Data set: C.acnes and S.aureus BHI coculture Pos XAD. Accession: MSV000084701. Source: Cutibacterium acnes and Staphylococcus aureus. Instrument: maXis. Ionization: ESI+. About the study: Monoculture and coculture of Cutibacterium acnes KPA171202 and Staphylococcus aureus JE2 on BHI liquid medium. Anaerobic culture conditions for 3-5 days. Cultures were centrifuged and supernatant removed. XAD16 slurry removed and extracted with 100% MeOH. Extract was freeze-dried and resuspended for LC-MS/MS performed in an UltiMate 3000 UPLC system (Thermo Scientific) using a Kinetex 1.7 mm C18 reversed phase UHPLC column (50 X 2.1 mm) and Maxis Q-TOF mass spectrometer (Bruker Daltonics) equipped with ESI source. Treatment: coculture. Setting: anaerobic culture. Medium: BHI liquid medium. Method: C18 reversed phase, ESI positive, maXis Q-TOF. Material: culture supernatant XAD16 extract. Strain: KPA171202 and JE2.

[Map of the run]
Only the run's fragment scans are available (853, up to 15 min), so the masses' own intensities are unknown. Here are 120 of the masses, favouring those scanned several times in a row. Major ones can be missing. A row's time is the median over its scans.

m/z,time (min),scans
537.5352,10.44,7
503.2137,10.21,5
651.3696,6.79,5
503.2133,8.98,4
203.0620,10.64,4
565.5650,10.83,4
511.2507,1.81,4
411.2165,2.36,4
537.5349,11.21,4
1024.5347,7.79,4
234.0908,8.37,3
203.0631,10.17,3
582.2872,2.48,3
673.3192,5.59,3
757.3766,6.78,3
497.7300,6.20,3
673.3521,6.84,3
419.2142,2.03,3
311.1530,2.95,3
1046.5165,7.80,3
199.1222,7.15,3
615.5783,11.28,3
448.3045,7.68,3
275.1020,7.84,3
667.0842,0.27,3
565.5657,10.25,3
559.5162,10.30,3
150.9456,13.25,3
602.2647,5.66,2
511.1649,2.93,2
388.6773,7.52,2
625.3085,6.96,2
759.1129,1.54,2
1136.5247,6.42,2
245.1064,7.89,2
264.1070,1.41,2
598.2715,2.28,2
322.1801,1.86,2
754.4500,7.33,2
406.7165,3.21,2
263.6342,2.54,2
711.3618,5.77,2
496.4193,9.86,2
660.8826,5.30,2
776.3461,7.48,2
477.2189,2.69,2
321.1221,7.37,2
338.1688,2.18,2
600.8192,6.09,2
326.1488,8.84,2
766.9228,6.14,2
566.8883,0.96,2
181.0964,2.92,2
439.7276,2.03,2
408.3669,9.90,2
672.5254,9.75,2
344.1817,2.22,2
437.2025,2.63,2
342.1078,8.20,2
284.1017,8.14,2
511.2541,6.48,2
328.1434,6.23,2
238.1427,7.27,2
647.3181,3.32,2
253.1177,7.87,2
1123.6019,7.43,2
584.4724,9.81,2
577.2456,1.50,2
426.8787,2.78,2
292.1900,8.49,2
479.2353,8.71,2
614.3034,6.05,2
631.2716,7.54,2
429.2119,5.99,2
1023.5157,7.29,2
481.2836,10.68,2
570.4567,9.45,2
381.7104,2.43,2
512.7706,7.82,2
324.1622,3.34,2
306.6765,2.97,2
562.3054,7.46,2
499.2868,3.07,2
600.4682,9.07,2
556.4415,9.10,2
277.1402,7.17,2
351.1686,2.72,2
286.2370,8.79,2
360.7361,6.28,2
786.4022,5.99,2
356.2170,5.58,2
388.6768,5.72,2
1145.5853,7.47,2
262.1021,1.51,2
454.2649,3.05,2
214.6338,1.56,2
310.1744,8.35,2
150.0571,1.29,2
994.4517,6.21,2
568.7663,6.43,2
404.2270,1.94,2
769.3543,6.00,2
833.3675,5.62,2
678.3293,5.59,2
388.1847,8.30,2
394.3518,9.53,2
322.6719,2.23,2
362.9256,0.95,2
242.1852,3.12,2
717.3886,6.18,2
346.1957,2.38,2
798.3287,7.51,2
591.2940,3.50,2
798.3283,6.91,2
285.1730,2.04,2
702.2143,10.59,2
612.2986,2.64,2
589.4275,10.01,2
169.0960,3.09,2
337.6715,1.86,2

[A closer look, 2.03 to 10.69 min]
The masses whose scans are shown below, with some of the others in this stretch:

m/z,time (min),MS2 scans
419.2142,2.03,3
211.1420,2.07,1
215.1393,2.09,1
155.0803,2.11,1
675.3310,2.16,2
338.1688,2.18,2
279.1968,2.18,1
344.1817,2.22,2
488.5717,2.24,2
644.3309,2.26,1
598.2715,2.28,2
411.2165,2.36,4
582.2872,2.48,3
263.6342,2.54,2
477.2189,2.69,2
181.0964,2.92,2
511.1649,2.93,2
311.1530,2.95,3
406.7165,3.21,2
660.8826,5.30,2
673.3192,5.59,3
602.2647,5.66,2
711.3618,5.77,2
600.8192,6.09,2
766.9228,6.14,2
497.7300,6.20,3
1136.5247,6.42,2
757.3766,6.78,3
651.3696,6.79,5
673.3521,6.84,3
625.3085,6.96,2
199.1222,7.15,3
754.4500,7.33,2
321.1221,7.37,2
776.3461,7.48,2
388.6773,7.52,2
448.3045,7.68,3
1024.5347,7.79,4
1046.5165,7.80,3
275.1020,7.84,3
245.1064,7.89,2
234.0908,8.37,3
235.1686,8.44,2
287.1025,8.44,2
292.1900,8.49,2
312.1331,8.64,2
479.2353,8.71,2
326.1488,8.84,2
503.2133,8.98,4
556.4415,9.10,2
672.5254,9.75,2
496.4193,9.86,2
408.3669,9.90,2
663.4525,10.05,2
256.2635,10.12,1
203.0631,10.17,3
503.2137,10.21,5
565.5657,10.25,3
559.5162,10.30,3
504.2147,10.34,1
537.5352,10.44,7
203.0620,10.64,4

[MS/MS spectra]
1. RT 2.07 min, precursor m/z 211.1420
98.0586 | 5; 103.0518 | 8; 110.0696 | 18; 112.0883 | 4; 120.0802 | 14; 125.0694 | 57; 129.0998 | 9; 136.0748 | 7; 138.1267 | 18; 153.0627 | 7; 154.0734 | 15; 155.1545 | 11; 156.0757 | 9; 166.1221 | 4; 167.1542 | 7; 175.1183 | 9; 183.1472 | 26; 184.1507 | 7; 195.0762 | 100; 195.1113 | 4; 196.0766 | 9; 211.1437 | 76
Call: The ion is C11H19N2O2+. Confidence 0.96. Class: Carboxylic acids and derivatives.
Peaks:
  m/z 211.1437 precursor
  m/z 195.1113 C10H15N2O2+ (CH4 lost)
  m/z 183.1472 C10H19N2O+ (CO lost)
  m/z 166.1221 C10H16NO+ (CH3NO lost)
  m/z 154.0734 C7H10N2O2+•
  m/z 138.1267 C9H16N+ (C2H3NO2 lost)
  m/z 136.0748 C8H10NO+ (C3H9NO lost)
  m/z 125.0694 C6H9N2O+ (C5H10O lost)
  m/z 120.0802 C8H10N+ (C3H9NO2 lost)
  m/z 98.0586 C5H8NO+

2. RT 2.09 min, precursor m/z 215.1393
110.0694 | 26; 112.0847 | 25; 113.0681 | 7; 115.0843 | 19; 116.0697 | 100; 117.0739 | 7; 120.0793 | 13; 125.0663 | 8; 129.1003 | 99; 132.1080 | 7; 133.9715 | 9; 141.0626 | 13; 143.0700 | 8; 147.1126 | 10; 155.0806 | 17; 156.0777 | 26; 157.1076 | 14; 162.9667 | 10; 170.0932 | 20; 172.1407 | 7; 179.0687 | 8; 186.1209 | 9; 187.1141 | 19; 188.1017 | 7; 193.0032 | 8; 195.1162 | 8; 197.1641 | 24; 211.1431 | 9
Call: Likely formula C10H18N2O3 ([M+H]+, ion C10H19N2O3+). This scan alone may not settle the call. Confidence 0.75.
Peaks:
  m/z 155.0806 C7H11N2O2+ (C3H8O lost)
  m/z 147.1126 C6H15N2O2+ (C4H4O lost)
  m/z 143.0700 C7H11O3+ (C3H8N2 lost)
  m/z 129.1003 C6H13N2O+ (C4H6O2 lost)
  m/z 120.0793 C8H10N+
  m/z 116.0697 C5H10NO2+ (C5H9NO lost)

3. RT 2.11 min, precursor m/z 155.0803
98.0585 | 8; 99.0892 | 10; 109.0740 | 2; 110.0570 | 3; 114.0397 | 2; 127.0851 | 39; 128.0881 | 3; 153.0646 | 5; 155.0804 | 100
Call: Tentatively Cyclo-prolylglycine, O=C1NCC(=O)N2CCCC12 or a related isomer (C7H10N2O2, [M+H]+). This scan alone may not settle the call. Confidence 0.62.
Peaks:
  m/z 155.0804 precursor
  m/z 127.0851 C6H11N2O+ (CO lost)
  m/z 98.0585 C5H8NO+ (C2H3NO lost)

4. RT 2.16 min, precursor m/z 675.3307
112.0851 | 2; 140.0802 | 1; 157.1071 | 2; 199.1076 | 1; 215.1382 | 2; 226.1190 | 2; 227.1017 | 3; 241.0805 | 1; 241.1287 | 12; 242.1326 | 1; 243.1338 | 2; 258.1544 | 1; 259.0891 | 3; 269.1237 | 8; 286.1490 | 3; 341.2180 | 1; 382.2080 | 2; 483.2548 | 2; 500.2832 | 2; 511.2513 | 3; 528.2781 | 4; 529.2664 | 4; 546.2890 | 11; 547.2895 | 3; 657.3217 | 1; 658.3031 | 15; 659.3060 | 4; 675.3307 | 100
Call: Mass differences fit NH3 to 658.3031. Fragments with one fitting formula: 157.1071 C6H13N4O+, 140.0802 C6H10N3O+, 112.0851 C5H10N3+. Ranked ion formulas (unconfirmed): C36H47N6O5S+ 0.29; C32H47N6O10+ 0.12. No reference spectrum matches.

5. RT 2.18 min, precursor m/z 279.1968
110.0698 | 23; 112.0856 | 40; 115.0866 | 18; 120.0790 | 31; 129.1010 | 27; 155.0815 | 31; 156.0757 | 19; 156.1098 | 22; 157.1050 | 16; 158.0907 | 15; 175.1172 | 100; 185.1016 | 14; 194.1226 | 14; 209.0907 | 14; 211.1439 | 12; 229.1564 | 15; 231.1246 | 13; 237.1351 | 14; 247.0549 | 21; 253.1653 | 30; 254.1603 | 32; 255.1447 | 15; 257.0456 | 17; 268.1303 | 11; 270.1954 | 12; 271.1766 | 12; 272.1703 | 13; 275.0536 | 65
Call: No confident formula. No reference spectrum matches.

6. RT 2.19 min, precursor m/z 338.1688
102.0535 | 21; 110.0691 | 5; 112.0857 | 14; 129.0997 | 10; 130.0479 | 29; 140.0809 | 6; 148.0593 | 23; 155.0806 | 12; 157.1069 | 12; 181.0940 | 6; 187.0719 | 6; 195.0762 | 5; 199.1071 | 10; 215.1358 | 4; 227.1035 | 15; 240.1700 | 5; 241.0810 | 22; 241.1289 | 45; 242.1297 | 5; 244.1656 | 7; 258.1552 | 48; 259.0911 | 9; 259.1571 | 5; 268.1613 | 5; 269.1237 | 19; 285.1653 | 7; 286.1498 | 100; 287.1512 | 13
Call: Ion formula probably C16H24N3O5+. The call may need more than this one scan. Confidence 0.55.
Candidates for C16H23N3O5 [M+H]+, with the chance of each:
  Val-Gly-Tyr, CC(C)C(N)C(=O)NCC(=O)NC(Cc1ccc(O)cc1)C(=O)O 21%
  none of these 79%
Peaks:
  m/z 286.1498 C13H22N2O5+•
  m/z 269.1237 C13H19NO5+•
  m/z 241.1289 C12H19NO4+•
  m/z 241.0810 C10H13N2O5+ (C6H11N lost)
  m/z 227.1035 C13H13N3O+•
  m/z 199.1071 C9H15N2O3+
  m/z 155.0806 C7H11N2O2+
  m/z 148.0593 C5H10NO4+
  m/z 140.0809 C6H10N3O+
  m/z 130.0479 C5H8NO3+
  m/z 112.0857 C5H10N3+
  m/z 102.0535 C4H8NO2+

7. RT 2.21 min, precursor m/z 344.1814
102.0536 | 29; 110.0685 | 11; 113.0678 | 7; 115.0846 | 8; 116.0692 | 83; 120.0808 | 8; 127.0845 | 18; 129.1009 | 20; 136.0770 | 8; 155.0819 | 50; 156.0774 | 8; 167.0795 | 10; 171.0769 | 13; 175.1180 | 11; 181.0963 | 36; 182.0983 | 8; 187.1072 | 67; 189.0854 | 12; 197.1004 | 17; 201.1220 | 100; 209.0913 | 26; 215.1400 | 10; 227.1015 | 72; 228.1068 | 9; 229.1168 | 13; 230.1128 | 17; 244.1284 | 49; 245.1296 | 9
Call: Ion formula probably C15H26N3O6+. Confidence 0.87.
Peaks:
  m/z 229.1168 C10H17N2O4+
  m/z 227.1015 C10H15N2O4+
  m/z 215.1400 C13H17N3+•
  m/z 209.0913 C10H13N2O3+
  m/z 201.1220 C9H17N2O3+
  m/z 197.1004 C7H17O6+
  m/z 189.0854 C7H13N2O4+
  m/z 187.1072 C8H15N2O3+
  m/z 181.0963 C9H13N2O2+
  m/z 171.0769 C10H9N3+•
  m/z 167.0795 C8H11N2O2+
  m/z 129.1009 C6H13N2O+
  m/z 120.0808 C8H10N+
  m/z 116.0692 C5H10NO2+
  m/z 102.0536 C4H8NO2+

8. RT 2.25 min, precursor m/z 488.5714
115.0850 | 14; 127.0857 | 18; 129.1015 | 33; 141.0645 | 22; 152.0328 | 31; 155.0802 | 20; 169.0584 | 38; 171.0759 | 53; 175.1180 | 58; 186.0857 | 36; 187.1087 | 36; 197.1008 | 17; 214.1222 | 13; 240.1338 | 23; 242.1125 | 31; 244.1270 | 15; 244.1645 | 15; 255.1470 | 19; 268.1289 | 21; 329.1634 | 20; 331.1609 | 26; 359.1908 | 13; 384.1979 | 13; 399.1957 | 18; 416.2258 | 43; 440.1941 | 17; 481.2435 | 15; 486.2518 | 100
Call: Fragments with one fitting formula: 141.0645 C6H9N2O2+, 129.1015 C6H13N2O+, 127.0857 C6H11N2O+, 115.0850 C5H11N2O+. No confident formula. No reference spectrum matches.

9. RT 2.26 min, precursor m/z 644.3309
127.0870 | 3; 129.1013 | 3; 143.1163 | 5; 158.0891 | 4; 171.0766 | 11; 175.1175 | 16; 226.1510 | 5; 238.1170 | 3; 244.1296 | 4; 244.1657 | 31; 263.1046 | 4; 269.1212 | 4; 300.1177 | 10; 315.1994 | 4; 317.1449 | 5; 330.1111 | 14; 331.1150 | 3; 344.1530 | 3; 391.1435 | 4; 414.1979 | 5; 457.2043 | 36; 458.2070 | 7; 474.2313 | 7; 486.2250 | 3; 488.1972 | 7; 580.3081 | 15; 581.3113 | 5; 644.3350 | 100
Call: Ion formula probably C26H46N9O10+. This scan alone may not settle the call. Confidence 0.69.
Peaks:
  m/z 644.3350 precursor
  m/z 414.1979 C19H30N2O8+•
  m/z 391.1435 C14H23N4O9+
  m/z 317.1449 C13H17N8O2+
  m/z 315.1994 C14H27N4O4+
  m/z 238.1170 C11H16N3O3+
  m/z 175.1175 C6H15N4O2+
  m/z 143.1163 C7H15N2O+
  m/z 129.1013 C6H13N2O+

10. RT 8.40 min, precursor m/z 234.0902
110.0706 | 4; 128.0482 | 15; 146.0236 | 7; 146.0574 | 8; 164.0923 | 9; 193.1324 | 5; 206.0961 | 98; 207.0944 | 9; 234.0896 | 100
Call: The ion is C16H12NO+. This scan alone may not settle the call.

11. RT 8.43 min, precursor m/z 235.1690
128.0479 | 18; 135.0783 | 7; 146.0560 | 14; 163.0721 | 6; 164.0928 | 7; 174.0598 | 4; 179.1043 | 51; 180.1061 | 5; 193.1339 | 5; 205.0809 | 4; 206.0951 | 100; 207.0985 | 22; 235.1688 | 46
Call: Ion formula probably C15H23O2+.

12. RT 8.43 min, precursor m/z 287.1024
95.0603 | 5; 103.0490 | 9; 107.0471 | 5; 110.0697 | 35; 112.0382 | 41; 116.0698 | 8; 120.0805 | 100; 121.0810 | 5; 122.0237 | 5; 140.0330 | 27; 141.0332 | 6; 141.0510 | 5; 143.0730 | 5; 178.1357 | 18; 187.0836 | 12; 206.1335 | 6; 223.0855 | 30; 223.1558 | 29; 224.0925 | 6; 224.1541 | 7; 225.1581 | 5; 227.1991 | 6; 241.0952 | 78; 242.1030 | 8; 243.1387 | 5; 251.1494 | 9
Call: [M+H]+ of C15H14N2O4; best candidate, uncertain: O=C(NC(Cc1ccccc1)C(=O)O)c1ncccc1O. Confidence 0.57. Class: Carboxylic acids and derivatives.
Candidates for C15H14N2O4 [M+H]+, with the chance of each:
  O=C(NC(Cc1ccccc1)C(=O)O)c1ncccc1O 57%
  none of these 43%
Peaks:
  m/z 241.0952 C14H13N2O2+ (CH2O2 lost)
  m/z 223.0855 C14H11N2O+ (CH2O2 + H2O lost)
  m/z 140.0330 C6H6NO3+
  m/z 120.0805 C8H10N+
  m/z 116.0698 C5H10NO2+
  m/z 112.0382 C5H6NO2+
  m/z 103.0490 C3H7N2O2+
  m/z 95.0603 C5H7N2+

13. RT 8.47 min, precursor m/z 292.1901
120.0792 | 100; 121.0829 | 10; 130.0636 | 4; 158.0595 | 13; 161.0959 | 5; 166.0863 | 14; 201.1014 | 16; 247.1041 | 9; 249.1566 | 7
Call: Likely formula C17H25NO3 ([M+H]+, ion C17H26NO3+). Confidence 0.92. Class: Carboxylic acids and derivatives. This scan alone may not settle the call.
Peaks:
  m/z 158.0595 C10H8NO+
  m/z 130.0636 C9H8N+
  m/z 120.0792 C8H10N+

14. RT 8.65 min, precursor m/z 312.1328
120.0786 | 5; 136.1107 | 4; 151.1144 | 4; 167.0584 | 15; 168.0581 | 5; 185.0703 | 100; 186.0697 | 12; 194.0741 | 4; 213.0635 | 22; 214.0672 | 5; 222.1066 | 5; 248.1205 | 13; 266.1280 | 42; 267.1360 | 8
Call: Likely formula C17H17N3O3 ([M+H]+, ion C17H18N3O3+). This scan alone may not settle the call. Confidence 0.93.
Candidates for C17H17N3O3 [M+H]+, with the chance of each:
  CC(C)C(NC(=O)c1cc2c(cn1)[nH]c1ccccc12)C(=O)O 28%
  CC(C)C(NC(=O)c1nccc2c1[nH]c1ccccc12)C(=O)O (in silico) 8%
  none of these 64%
Peaks:
  m/z 266.1280 C16H16N3O+ (CH2O2 lost)
  m/z 213.0635 C12H9N2O2+ (C5H9NO lost)
  m/z 185.0703 C11H9N2O+
  m/z 167.0584 C11H7N2+
  m/z 136.1107 C9H14N+

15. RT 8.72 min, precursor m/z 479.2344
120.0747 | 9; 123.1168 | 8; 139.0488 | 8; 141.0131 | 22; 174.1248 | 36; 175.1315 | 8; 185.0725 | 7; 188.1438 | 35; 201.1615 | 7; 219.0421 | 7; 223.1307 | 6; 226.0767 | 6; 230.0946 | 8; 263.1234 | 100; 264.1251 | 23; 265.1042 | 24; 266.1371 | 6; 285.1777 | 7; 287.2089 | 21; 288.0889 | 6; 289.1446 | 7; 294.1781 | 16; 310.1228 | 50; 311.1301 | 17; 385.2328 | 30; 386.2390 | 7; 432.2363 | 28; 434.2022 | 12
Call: Ion formula probably C22H36N2NaO8+. This scan alone may not settle the call. Confidence 0.75.
Peaks:
  m/z 310.1228 C13H21NNaO6+
  m/z 287.2089 C18H27N2O+
  m/z 266.1371 C14H20NO4+
  m/z 265.1042 C14H17O5+
  m/z 263.1234 C13H20NaO4+
  m/z 230.0946 C17H12N+
  m/z 223.1307 C13H19O3+
  m/z 201.1615 C15H21+
  m/z 175.1315 C9H19O3+
  m/z 174.1248 C10H17NNa+
  m/z 139.0488 C6H7N2O2+
  m/z 123.1168 C9H15+

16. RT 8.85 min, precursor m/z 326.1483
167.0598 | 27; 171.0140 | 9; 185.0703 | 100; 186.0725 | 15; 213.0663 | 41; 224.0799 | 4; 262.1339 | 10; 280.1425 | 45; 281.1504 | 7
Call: Tentatively CC(C)CC(NC(=O)c1cc2c(cn1)[nH]c1ccccc12)C(=O)O or a related isomer (C18H19N3O3, [M+H]+). Confidence 0.50. Class: Carboxylic acids and derivatives.
Peaks:
  m/z 280.1425 C17H18N3O+ (CH2O2 lost)
  m/z 224.0799 C13H10N3O+
  m/z 185.0703 C11H9N2O+
  m/z 167.0598 C11H7N2+

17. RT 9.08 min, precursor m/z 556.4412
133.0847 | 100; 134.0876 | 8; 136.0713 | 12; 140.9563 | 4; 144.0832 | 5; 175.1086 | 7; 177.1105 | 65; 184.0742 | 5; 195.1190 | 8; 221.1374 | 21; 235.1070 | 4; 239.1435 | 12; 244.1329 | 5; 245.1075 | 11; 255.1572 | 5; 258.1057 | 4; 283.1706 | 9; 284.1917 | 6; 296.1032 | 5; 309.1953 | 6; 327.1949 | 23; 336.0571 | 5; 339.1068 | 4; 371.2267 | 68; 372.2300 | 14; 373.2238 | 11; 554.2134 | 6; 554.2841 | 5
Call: Likely formula C28H58O9 ([M+NH4]+, ion C28H62NO9+). Confidence 0.83. Class: Organooxygen compounds. This scan alone may not settle the call.
Candidates for C28H58O9 [M+NH4]+, with the chance of each:
  Octaethylene glycol monododecyl ether, CCCCCCCCCCCCOCCOCCOCCOCCOCCOCCOCCOCCO 38%
  none of these 62%
Peaks:
  m/z 371.2267 C16H35O9+
  m/z 255.1572 C14H23O4+
  m/z 221.1374 C10H21O5+
  m/z 177.1105 C8H17O4+
  m/z 133.0847 C6H13O3+

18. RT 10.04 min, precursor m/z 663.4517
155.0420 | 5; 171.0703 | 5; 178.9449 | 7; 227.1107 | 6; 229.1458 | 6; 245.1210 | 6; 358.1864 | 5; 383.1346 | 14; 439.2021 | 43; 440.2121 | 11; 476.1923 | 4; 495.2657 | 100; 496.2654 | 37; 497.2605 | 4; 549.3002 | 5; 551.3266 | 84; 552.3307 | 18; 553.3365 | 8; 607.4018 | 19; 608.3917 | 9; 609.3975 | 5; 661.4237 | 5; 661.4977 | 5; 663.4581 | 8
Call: [M+H]+ of C42H63O4P, probably Tris(2,4-di-tert-butylphenyl)phosphate, CC(C)(C)c1ccc(OP(=O)(Oc2ccc(C(C)(C)C)cc2C(C)(C)C)Oc2ccc(C(C)(C)C)cc2C(C)(C)C)c(C(C)(C)C)c1.

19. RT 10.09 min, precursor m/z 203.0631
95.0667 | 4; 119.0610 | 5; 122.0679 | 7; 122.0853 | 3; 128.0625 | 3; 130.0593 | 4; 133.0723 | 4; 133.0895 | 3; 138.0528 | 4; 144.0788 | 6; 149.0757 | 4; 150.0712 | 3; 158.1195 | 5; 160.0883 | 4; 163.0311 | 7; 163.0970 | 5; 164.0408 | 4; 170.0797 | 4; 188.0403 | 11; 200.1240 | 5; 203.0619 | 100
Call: Ion formula probably C11H11N2S+. This scan alone may not settle the call.

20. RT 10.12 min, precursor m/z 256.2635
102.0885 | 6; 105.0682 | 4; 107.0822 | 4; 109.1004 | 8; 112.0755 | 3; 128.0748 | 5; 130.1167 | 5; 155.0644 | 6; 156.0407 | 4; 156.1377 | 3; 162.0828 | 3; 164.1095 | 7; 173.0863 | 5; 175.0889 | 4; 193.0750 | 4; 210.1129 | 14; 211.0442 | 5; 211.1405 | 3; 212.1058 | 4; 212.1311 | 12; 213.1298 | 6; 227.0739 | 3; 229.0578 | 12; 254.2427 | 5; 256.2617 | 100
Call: The ion is C16H34NO+. This scan alone may not settle the call.

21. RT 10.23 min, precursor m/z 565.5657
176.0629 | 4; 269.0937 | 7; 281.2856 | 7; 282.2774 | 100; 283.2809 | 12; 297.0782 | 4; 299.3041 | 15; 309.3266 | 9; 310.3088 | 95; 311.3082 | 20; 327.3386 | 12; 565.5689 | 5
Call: [M+H]+ of C36H72N2O2; probably N-[2-(hexadecanoylamino)ethyl]octadecanamide, CCCCCCCCCCCCCCCCCC(=O)NCCNC(=O)CCCCCCCCCCCCCCC or a near isomer. Confidence 0.74. Class: Fatty Acyls. This scan alone may not settle the call.
Peaks:
  m/z 565.5689 precursor
  m/z 310.3088 C20H40NO+
  m/z 299.3041 C18H39N2O+
  m/z 282.2774 C18H36NO+

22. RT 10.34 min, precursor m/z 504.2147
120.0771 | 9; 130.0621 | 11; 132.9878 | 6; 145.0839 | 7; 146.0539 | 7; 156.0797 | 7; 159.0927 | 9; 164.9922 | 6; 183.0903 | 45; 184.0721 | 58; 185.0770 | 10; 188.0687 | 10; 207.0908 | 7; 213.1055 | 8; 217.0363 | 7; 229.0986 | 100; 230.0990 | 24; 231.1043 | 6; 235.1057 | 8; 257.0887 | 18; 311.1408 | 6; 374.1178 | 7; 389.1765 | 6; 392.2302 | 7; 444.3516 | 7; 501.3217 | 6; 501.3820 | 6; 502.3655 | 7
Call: Fragments with one fitting formula: 156.0797 C11H10N+. Ranked ion formulas (unconfirmed): C25H34N3O6S+ 0.11. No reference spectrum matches.

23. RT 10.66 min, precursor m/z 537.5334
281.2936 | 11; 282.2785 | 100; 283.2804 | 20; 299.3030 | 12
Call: Ion formula probably C34H69N2O2+. This scan alone may not settle the call.

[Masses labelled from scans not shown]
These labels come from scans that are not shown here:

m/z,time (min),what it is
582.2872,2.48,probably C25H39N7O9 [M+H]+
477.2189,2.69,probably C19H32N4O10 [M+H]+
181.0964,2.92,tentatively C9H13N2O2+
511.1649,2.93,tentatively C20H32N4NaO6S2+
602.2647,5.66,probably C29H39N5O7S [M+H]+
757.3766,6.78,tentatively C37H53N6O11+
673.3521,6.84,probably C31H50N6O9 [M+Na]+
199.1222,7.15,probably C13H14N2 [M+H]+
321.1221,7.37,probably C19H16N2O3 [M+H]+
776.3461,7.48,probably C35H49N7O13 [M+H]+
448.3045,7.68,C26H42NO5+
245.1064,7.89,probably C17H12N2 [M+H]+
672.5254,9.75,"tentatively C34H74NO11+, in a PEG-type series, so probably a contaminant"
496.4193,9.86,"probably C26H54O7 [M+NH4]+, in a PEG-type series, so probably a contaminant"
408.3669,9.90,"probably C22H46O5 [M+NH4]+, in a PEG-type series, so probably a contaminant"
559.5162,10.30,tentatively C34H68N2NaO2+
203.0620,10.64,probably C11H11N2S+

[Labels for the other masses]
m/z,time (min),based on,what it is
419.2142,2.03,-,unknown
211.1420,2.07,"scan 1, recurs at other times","C11H19N2O2+ (perhaps background, or a peak's tail)"
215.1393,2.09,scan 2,probably C10H18N2O3 [M+H]+
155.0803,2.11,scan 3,"tentatively Cyclo-prolylglycine or an isomer, C7H10N2O2 [M+H]+"
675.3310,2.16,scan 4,unknown
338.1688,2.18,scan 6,tentatively C16H24N3O5+
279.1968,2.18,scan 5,unknown
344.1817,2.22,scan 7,tentatively C15H26N3O6+
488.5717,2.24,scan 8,unknown
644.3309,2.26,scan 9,tentatively C26H46N9O10+
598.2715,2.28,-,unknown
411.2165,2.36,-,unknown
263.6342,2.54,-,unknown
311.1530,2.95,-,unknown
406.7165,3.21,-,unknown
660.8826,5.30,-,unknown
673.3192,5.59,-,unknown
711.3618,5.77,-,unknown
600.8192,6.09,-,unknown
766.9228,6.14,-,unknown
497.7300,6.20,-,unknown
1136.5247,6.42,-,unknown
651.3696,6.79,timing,probably [M+H]+ of the molecule that gives 673.3521 (C31H50N6O9)
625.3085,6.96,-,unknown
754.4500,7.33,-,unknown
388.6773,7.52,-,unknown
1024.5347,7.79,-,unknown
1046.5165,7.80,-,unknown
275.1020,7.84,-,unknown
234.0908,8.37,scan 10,probably C16H12NO+
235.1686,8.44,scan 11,tentatively C15H23O2+
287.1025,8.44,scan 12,"tentatively O=C(NC(Cc1ccccc1)C(=O)O)c1ncccc1O, C15H14N2O4 [M+H]+"
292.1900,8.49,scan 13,probably C17H25NO3 [M+H]+
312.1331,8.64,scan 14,probably C17H17N3O3 [M+H]+
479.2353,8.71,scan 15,tentatively C22H36N2NaO8+
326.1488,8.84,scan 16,"tentatively CC(C)CC(NC(=O)c1cc2c(cn1)[nH]c1ccccc12)C(=O)O or an isomer, C18H19N3O3 [M+H]+"
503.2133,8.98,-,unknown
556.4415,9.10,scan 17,"probably C28H58O9 [M+NH4]+, in a PEG-type series, so probably a contaminant"
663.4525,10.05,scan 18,"likely Tris(2,4-di-tert-butylphenyl)phosphate, C42H63O4P [M+H]+, usually a lab contaminant"
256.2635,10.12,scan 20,probably C16H34NO+
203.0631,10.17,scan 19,tentatively C11H11N2S+
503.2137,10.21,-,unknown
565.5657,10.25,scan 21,"likely N-[2-(hexadecanoylamino)ethyl]octadecanamide or an isomer, C36H72N2O2 [M+H]+, usually a lab contaminant"
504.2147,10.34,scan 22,unknown
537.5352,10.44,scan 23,tentatively C34H69N2O2+

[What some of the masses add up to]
- At 6.84 min, 2 masses probably come from one molecule, C31H50N6O9: 673.3521 [M+Na]+ and 651.3696 [M+H]+.